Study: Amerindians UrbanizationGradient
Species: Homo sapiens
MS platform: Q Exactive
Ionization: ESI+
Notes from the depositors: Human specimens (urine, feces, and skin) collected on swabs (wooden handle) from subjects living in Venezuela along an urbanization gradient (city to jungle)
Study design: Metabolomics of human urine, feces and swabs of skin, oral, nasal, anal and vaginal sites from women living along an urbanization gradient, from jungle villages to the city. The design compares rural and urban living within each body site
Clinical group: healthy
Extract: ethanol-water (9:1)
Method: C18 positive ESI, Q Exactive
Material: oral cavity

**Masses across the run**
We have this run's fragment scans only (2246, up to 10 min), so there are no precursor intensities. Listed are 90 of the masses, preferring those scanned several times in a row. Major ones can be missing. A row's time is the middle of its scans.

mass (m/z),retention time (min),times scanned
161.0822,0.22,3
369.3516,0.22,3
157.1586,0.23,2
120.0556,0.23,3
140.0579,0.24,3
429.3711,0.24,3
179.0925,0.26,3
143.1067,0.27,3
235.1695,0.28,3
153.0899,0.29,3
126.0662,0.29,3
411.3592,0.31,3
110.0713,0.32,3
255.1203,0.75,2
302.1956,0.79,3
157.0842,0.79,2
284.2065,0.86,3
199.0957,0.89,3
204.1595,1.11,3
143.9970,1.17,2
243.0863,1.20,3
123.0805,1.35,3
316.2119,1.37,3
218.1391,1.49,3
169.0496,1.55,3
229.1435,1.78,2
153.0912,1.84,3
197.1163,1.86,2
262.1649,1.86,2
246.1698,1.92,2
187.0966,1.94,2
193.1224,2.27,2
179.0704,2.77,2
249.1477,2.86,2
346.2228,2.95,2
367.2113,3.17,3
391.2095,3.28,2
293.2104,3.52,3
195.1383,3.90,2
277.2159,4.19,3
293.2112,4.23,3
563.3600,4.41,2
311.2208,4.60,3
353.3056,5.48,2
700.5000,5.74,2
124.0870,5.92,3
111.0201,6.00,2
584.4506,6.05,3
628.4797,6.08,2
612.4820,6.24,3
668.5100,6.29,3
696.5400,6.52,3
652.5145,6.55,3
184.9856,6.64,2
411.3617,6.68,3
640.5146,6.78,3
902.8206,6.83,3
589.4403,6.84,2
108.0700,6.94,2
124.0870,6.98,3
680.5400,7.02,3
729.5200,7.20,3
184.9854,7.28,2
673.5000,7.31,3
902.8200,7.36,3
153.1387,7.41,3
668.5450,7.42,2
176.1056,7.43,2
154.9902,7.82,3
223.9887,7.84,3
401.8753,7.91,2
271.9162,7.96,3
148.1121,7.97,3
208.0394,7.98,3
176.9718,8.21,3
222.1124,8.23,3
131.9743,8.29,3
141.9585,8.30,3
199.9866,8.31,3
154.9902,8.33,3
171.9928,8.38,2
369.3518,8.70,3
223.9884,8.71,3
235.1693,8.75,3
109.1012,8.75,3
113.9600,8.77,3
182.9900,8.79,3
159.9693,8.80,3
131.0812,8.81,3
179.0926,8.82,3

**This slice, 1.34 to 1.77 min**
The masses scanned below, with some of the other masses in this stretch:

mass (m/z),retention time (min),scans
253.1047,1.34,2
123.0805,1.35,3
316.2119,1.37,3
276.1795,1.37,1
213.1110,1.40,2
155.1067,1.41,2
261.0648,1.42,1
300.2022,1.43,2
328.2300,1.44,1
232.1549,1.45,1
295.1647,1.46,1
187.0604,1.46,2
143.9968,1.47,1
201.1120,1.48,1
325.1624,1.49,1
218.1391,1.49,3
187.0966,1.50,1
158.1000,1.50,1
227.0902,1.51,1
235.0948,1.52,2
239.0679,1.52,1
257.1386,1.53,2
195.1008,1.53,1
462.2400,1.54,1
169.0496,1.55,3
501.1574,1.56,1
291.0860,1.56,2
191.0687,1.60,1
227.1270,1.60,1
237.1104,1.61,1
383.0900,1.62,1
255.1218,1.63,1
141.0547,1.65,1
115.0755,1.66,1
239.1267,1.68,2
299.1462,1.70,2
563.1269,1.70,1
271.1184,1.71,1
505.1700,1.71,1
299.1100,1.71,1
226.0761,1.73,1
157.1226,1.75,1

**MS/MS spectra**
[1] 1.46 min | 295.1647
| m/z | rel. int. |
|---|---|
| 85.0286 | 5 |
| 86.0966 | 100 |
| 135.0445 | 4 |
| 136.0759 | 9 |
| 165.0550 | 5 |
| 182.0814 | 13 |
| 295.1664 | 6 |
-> [M+H]+ of C15H22N2O4; a weak lead is H-Leu-Tyr-OH, CC(C)CC(N)C(=O)NC(Cc1ccc(O)cc1)C(=O)O or something close to it. (p = 0.65). Likely class: Carboxylic acids and derivatives.
Peak assignments:
295.1664 precursor
182.0814 C9H12NO3+
165.0550 C9H9O3+
136.0759 C8H10NO+
135.0445 C8H7O2+
86.0966 C5H12N+
85.0286 C4H5O2+

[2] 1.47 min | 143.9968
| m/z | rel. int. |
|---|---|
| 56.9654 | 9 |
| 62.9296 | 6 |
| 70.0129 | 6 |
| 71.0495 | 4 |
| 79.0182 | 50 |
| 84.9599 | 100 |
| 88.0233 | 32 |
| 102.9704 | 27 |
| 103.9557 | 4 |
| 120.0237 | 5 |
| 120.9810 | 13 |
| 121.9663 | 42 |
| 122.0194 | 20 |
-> Likely inorganic or metal-containing ion. A better scan would help confirm this. (p = 0.78)

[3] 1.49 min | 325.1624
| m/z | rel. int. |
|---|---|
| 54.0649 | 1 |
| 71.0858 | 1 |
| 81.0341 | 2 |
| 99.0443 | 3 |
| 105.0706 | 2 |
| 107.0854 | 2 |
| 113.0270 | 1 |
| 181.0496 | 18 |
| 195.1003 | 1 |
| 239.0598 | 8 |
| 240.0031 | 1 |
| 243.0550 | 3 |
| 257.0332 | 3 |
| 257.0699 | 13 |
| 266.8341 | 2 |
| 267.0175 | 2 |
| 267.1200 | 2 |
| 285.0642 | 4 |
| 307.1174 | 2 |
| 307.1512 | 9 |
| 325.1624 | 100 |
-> C15H26NaO6+; most likely C15H26O6 as [M+Na]+. No structure assigned.

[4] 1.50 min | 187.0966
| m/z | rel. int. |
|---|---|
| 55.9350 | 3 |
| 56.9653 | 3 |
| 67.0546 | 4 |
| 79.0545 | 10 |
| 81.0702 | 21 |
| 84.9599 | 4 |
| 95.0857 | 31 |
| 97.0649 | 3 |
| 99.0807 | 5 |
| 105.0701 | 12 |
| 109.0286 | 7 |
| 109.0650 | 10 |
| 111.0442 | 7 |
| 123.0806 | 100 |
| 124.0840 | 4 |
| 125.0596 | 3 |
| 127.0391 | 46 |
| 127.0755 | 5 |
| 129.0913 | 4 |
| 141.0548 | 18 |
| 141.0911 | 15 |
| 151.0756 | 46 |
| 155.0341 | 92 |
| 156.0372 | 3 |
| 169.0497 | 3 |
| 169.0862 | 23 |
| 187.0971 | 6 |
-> C9H15O4+; most likely C9H14O4 as [M+H]+. No structure assigned. (p = 0.89).
Peak assignments:
187.0971 precursor
169.0862 C9H13O3+ (H2O lost)
151.0756 C9H11O2+ (2 H2O lost)
141.0911 C8H13O2+ (CH2O2 lost)
141.0548 C7H9O3+ (C2H6O lost)
129.0913 C7H13O2+ (C2H2O2 lost)
127.0755 C7H11O2+ (C2H4O2 lost)
127.0391 C6H7O3+ (C3H8O lost)
111.0442 C6H7O2+ (C3H8O2 lost)
109.0650 C7H9O+ (C2H6O3 lost)
109.0286 C6H5O2+
105.0701 C8H9+
99.0807 C6H11O+ (C3H4O3 lost)
95.0857 C7H11+ (C2H4O4 lost)
81.0702 C6H9+
79.0545 C6H7+

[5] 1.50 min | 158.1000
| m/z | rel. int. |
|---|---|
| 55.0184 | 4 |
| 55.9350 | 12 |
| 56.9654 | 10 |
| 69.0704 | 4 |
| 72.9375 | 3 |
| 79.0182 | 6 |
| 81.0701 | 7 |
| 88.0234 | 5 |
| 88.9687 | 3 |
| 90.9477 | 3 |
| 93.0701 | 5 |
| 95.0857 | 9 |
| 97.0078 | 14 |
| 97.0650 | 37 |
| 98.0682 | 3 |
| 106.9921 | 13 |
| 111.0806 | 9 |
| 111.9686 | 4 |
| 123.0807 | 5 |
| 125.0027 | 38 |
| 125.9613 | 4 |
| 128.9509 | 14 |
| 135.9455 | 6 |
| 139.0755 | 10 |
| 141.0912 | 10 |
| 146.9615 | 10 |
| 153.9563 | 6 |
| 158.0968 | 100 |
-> By mass alone: 95.0857 C7H11+, 81.0701 C6H9+, 69.0704 C5H9+. No confident formula. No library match.

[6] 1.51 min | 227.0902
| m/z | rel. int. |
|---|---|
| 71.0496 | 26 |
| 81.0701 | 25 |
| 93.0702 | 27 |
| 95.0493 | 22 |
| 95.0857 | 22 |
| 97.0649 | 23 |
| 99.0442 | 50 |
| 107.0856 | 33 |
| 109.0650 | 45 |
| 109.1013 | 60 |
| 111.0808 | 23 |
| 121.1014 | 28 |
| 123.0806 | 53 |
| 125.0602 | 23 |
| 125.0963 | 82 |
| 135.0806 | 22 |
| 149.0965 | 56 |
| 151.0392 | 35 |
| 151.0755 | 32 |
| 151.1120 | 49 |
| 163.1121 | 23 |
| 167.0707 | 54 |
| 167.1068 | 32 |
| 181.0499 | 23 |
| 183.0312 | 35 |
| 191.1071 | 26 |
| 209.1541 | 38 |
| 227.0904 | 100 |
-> C11H15O5+; most likely C11H14O5 as [M+H]+. No structure assigned. A better scan would help confirm this. (p = 0.86).
Chance of each structure for C11H14O5 [M+H]+:
COc1cc(C(=O)CCO)cc(OC)c1O, p=0.19
3-hydroxy-1-(2-hydroxy-4,5-dimethoxyphenyl)propan-1-one, COc1cc(O)c(C(=O)CCO)cc1OC, p=0.18
3-hydroxy-1-(2-hydroxy-4,6-dimethoxyphenyl)propan-1-one, COc1cc(O)c(C(=O)CCO)c(OC)c1, p=0.05
3-hydroxy-1-(3-hydroxy-4,5-dimethoxyphenyl)propan-1-one, COc1cc(C(=O)CCO)cc(O)c1OC, p=0.03
not listed, p=0.55
Peak assignments:
227.0904 precursor
181.0499 C9H9O4+ (C2H6O lost)
167.0707 C9H11O3+ (C2H4O2 lost)
151.0755 C9H11O2+ (C2H4O3 lost)
151.0392 C8H7O3+ (C3H8O2 lost)
149.0965 C10H13O+ (CH2O4 lost)
125.0602 C7H9O2+
111.0808 C7H11O+
109.1013 C8H13+
109.0650 C7H9O+
107.0856 C8H11+
99.0442 C5H7O2+
97.0649 C6H9O+
95.0857 C7H11+
95.0493 C6H7O+
93.0702 C7H9+
81.0701 C6H9+
71.0496 C4H7O+

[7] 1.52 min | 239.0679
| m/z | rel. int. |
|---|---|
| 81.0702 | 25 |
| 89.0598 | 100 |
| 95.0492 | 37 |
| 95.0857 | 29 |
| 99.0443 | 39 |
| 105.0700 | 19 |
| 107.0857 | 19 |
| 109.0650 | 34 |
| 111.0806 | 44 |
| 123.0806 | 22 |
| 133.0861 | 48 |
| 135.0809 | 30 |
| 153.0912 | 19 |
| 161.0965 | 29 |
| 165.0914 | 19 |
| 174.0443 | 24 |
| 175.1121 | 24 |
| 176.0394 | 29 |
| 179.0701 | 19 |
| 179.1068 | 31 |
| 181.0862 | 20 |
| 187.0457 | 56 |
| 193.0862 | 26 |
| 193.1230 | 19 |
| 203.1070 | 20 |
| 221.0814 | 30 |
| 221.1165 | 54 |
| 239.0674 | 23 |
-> By mass alone: 111.0806 C7H11O+, 109.0650 C7H9O+, 105.0700 C8H9+, 99.0443 C5H7O2+, 95.0857 C7H11+, 89.0598 C4H9O2+, 81.0702 C6H9+. Possible markers: 89.0598 (polyethylene glycol unit). No confident formula. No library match.

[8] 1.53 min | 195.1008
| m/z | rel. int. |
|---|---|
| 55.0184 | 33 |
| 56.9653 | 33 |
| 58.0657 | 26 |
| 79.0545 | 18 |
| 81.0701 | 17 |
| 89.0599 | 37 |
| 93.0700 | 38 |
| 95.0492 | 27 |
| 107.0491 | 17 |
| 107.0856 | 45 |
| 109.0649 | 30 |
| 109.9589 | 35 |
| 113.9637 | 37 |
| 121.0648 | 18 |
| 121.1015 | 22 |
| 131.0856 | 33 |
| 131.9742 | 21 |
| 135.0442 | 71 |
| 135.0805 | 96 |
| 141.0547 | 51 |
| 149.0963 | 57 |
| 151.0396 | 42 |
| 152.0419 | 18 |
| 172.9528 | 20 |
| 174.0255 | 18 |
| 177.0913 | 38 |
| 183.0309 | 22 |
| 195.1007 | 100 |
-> C11H15O3+; most likely C11H14O3 as [M+H]+. No structure assigned. (p = 0.79).
Peak assignments:
195.1007 precursor
177.0913 C11H13O2+ (H2O lost)
151.0396 C8H7O3+ (C3H8 lost)
149.0963 C10H13O+ (CH2O2 lost)
141.0547 C7H9O3+ (C4H6 lost)
135.0442 C8H7O2+ (C3H8O lost)
131.0856 C10H11+ (CH2O2 + H2O lost)
121.0648 C8H9O+ (C3H6O2 lost)
109.0649 C7H9O+ (C4H6O2 lost)
107.0856 C8H11+ (C3H4O3 lost)
107.0491 C7H7O+ (C4H8O2 lost)
95.0492 C6H7O+
93.0700 C7H9+
81.0701 C6H9+
79.0545 C6H7+
55.0184 C3H3O+

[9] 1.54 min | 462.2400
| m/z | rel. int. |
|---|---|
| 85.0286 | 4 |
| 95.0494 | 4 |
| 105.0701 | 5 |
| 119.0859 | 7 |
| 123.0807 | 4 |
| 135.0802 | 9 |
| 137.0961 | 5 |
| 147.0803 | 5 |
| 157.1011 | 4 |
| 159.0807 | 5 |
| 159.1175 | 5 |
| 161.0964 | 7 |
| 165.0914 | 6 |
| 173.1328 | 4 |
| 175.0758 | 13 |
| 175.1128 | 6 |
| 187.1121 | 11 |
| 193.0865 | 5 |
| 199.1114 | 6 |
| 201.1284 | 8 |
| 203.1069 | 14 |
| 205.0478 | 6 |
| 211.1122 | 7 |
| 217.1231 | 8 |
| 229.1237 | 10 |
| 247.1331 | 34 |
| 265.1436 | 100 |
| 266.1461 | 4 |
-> By mass alone: 119.0859 C9H11+. Tentative formulas, best first: C27H32N3O4+ 0.09. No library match.

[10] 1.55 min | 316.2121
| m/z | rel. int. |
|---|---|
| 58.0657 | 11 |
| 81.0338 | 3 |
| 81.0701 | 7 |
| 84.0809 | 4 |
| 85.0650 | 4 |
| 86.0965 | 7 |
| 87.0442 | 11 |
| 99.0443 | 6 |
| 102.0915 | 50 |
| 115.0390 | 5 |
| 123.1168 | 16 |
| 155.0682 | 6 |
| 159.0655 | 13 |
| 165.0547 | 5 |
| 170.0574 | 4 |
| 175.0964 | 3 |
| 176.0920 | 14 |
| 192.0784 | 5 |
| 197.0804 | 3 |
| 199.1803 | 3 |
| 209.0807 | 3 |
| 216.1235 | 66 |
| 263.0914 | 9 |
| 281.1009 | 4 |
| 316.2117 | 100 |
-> [M+H]+ of C16H29NO5; best candidate, uncertain: COC(=O)CCC(=O)OCCN1C(C)(C)CC(O)CC1(C)C. (p = 0.58).
Chance of each structure for C16H29NO5 [M+H]+:
COC(=O)CCC(=O)OCCN1C(C)(C)CC(O)CC1(C)C, p=0.58
C=C(CC(=O)OC)OOCCN1C(C)(C)CC(O)CC1(C)C, p=0.07
COC(=O)CCC(=O)OCCN1C(C)(C)CCC(O)C1(C)C, p=0.05
not listed, p=0.30
Peak assignments:
316.2117 precursor
216.1235 C10H18NO4+
176.0920 C7H14NO4+
175.0964 C8H15O4+
165.0547 C9H9O3+
159.0655 C7H11O4+
123.1168 C9H15+
115.0390 C5H7O3+
102.0915 C5H12NO+
99.0443 C5H7O2+
87.0442 C4H7O2+
86.0965 C5H12N+
85.0650 C5H9O+
84.0809 C5H10N+
81.0701 C6H9+
81.0338 C5H5O+
58.0657 C3H8N+

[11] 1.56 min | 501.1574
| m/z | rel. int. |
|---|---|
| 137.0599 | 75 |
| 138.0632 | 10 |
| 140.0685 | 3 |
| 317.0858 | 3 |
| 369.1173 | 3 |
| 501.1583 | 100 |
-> [M+Na]+ of C20H30O13; a weak lead is Kelampayoside A, COc1cc(OC2OC(COC3OCC(O)(CO)C3O)C(O)C(O)C2O)cc(OC)c1OC or something close to it. (p = 0.61).
Chance of each structure for C20H30O13 [M+Na]+:
Kelampayoside A, COc1cc(OC2OC(COC3OCC(O)(CO)C3O)C(O)C(O)C2O)cc(OC)c1OC, p=0.10
COc1cc(OC2OC(COC3OCC(O)C(O)C3O)C(O)C(O)C2O)cc(OC)c1OC, p=0.05
not listed, p=0.85
Peak assignments:
501.1583 precursor
137.0599 C8H9O2+

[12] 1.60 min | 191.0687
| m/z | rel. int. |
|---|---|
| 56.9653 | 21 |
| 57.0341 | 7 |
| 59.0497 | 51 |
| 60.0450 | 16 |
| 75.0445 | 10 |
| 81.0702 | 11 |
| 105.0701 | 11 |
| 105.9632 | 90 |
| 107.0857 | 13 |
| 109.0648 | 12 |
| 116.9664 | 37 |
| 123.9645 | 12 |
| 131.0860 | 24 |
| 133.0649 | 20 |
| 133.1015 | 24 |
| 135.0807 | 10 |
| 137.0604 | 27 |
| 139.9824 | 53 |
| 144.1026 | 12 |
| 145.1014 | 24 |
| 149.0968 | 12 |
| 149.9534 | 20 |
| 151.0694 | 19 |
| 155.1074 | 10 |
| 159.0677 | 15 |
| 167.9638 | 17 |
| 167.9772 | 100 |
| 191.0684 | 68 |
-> Best ion formula, uncertain: C9H12NaO3+. A better scan would help confirm this. Some main peaks are unassigned, so the spectrum may be mixed.

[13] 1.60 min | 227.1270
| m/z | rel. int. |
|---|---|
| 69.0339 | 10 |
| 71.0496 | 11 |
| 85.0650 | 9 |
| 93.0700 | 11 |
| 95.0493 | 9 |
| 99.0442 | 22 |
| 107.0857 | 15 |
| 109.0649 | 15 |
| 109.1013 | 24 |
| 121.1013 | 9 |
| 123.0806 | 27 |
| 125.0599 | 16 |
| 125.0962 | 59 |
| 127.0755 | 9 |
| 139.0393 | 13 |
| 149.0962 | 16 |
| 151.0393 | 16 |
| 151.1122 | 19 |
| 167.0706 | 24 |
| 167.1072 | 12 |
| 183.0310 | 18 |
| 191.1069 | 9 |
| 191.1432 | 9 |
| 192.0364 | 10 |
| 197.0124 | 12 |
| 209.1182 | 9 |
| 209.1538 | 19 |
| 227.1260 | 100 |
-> Neutral losses: 2 H2O to 191.1069, C2H4O2 to 167.1072. Tentative formulas, best first: C12H19O4+ 0.79. The first would be C12H18O4 as [M+H]+. Assuming C12H19O4+: assigned ions: 209.1182 C12H17O3+, 191.1069 C12H15O2+, 167.1072 C10H15O2+, 167.0706 C9H11O3+, 151.1122 C10H15O+, 149.0962 C10H13O+, 139.0393 C7H7O3+, 127.0755 C7H11O2+, 125.0599 C7H9O2+, 109.1013 C8H13+, 109.0649 C7H9O+, 107.0857 C8H11+, 99.0442 C5H7O2+, 95.0493 C6H7O+, 93.0700 C7H9+, 85.0650 C5H9O+, 71.0496 C4H7O+, 69.0339 C4H5O+. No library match.

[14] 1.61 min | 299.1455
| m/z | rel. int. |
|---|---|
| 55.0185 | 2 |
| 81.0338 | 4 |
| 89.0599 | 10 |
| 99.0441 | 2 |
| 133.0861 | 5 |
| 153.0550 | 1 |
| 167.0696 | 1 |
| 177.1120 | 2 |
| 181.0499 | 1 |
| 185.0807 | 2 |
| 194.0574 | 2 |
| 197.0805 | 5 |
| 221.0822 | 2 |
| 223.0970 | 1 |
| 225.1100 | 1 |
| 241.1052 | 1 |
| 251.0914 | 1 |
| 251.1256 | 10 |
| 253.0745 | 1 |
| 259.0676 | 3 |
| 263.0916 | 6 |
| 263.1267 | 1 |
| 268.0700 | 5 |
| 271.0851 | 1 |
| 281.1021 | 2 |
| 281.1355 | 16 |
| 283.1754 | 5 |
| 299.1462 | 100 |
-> C13H24NaO6+; most likely C13H24O6 as [M+Na]+. No structure assigned. A better scan would help confirm this. (p = 0.83).
Peak assignments:
299.1462 precursor
281.1355 C13H22NaO5+ (H2O lost)
251.1256 C12H20NaO4+ (CH4O2 lost)
241.1052 C10H18NaO5+ (C3H6O lost)
225.1100 C10H18NaO4+ (C3H6O2 lost)
197.0805 C10H13O4+
185.0807 C9H13O4+
177.1120 C8H17O4+
153.0550 C8H9O3+
99.0441 C5H7O2+
89.0599 C4H9O2+
81.0338 C5H5O+
55.0185 C3H3O+

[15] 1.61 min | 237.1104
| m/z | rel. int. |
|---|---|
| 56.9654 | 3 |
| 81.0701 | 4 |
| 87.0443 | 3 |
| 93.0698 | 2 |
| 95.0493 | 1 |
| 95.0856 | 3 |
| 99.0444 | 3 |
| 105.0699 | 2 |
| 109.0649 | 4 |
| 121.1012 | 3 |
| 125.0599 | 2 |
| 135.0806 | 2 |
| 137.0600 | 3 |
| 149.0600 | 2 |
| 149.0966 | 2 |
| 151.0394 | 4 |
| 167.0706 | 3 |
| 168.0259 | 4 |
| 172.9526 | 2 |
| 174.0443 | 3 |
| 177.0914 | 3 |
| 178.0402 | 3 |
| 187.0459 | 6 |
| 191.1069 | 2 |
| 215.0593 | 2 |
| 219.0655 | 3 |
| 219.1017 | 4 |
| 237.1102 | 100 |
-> Best ion formula, uncertain: C11H18NaO4+. Another ion of the same compound would help confirm this. (p = 0.68).
Peak assignments:
237.1102 precursor
177.0914 C11H13O2+
167.0706 C9H11O3+
149.0966 C10H13O+
149.0600 C9H9O2+
137.0600 C8H9O2+
125.0599 C7H9O2+
109.0649 C7H9O+
105.0699 C8H9+
99.0444 C5H7O2+
95.0856 C7H11+
95.0493 C6H7O+
93.0698 C7H9+
87.0443 C4H7O2+
81.0701 C6H9+

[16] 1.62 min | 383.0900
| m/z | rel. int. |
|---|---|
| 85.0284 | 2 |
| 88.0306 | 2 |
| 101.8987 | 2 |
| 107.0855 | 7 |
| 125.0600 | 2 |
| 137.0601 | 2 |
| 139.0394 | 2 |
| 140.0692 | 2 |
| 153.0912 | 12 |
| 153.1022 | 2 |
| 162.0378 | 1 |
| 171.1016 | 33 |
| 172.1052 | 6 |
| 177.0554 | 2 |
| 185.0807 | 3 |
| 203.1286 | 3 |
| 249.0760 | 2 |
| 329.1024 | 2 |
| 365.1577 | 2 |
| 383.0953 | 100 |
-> By mass alone: 139.0394 C7H7O3+, 125.0600 C7H9O2+, 107.0855 C8H11+, 85.0284 C4H5O2+. No confident formula. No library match.

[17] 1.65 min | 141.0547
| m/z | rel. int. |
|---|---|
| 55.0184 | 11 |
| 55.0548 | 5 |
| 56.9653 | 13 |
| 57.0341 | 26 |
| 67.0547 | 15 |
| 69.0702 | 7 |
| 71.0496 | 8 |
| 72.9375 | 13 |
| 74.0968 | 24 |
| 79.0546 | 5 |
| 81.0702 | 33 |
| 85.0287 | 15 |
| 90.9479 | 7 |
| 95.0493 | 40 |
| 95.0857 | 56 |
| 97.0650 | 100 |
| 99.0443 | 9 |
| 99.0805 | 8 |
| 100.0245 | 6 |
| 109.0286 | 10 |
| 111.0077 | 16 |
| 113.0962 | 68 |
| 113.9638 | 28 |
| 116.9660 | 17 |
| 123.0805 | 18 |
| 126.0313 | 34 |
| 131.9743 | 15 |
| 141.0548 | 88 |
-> C7H9O3+; most likely C7H8O3 as [M+H]+. No structure assigned. (p = 0.96).
Chance of each structure for C7H8O3 [M+H]+:
2-Methoxyhydroquinone, COc1cc(O)ccc1O, p=0.06
2-methoxyresorcinol, COc1c(O)cccc1O, p=0.05
not listed, p=0.89
Peak assignments:
141.0548 precursor
126.0313 C6H6O3+•
111.0077 C5H3O3+ (C2H6 lost)
109.0286 C6H5O2+ (CH4O lost)
99.0443 C5H7O2+ (C2H2O lost)
97.0650 C6H9O+ (CO2 lost)
95.0493 C6H7O+ (CH2O2 lost)
85.0287 C4H5O2+ (C3H4O lost)
79.0546 C6H7+ (CH2O3 lost)
71.0496 C4H7O+ (C3H2O2 lost)
69.0702 C5H9+ (C2O3 lost)
67.0547 C5H7+ (C2H2O3 lost)
57.0341 C3H5O+ (C4H4O2 lost)
55.0548 C4H7+ (C3H2O3 lost)
55.0184 C3H3O+ (C4H6O2 lost)

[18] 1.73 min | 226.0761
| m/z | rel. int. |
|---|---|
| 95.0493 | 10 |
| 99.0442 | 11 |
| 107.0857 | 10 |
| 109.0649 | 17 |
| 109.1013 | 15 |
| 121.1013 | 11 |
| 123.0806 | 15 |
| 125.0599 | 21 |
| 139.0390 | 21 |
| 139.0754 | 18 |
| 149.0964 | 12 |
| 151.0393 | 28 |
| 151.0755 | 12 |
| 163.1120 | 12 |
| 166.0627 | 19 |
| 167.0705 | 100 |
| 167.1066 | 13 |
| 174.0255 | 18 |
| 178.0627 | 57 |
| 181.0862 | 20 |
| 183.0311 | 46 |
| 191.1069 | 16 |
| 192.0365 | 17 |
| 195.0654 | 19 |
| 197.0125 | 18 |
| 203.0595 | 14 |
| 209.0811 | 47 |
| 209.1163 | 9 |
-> By mass alone: 149.0964 C10H13O+, 109.1013 C8H13+, 107.0857 C8H11+. No confident formula. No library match.

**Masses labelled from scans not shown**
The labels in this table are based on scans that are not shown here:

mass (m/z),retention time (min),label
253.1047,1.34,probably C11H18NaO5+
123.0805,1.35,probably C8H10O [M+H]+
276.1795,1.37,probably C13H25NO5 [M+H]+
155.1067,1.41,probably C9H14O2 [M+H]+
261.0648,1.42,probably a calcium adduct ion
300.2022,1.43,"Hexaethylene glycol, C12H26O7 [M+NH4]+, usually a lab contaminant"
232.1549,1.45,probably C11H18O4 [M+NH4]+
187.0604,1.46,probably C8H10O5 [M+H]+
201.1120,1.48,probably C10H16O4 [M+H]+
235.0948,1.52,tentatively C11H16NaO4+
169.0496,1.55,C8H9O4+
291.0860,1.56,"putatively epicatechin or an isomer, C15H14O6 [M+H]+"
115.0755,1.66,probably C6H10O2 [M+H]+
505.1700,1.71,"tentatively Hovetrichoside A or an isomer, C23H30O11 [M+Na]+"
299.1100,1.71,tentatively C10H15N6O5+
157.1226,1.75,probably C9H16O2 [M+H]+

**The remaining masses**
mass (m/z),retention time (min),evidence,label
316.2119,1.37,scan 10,"tentatively COC(=O)CCC(=O)OCCN1C(C)(C)CC(O)CC1(C)C, C16H29NO5 [M+H]+, usually a lab contaminant"
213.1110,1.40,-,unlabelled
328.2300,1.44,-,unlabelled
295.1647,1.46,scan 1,"tentatively H-Leu-Tyr-OH or an isomer, C15H22N2O4 [M+H]+"
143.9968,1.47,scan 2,probably an inorganic or metal-containing ion
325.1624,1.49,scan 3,probably C15H26O6 [M+Na]+
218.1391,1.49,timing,probably [M+NH4]+ of the molecule that gives 201.1120 (C10H16O4)
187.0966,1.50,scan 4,probably C9H14O4 [M+H]+
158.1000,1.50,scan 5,unlabelled
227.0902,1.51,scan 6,probably C11H14O5 [M+H]+
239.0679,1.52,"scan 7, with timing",probably [M+K]+ of the molecule that gives 201.1120 (C10H16O4)
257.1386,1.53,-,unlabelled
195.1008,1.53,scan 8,probably C11H14O3 [M+H]+
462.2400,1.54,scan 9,unlabelled
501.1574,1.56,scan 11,"tentatively Kelampayoside A or an isomer, C20H30O13 [M+Na]+"
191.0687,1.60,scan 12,tentatively C9H12NaO3+ (the spectrum may be mixed)
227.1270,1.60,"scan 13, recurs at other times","unlabelled (perhaps background, or a peak's tail)"
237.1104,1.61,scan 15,tentatively C11H18NaO4+
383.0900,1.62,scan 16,unlabelled
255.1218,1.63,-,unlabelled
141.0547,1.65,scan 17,probably C7H8O3 [M+H]+
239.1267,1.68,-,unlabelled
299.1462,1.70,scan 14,probably C13H24O6 [M+Na]+
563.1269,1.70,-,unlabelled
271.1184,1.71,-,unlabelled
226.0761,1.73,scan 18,unlabelled

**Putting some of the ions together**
- At 1.48 min, 3 masses probably come from one molecule, C10H16O4: 201.1120 [M+H]+, 218.1391 [M+NH4]+ and 239.0679 [M+K]+.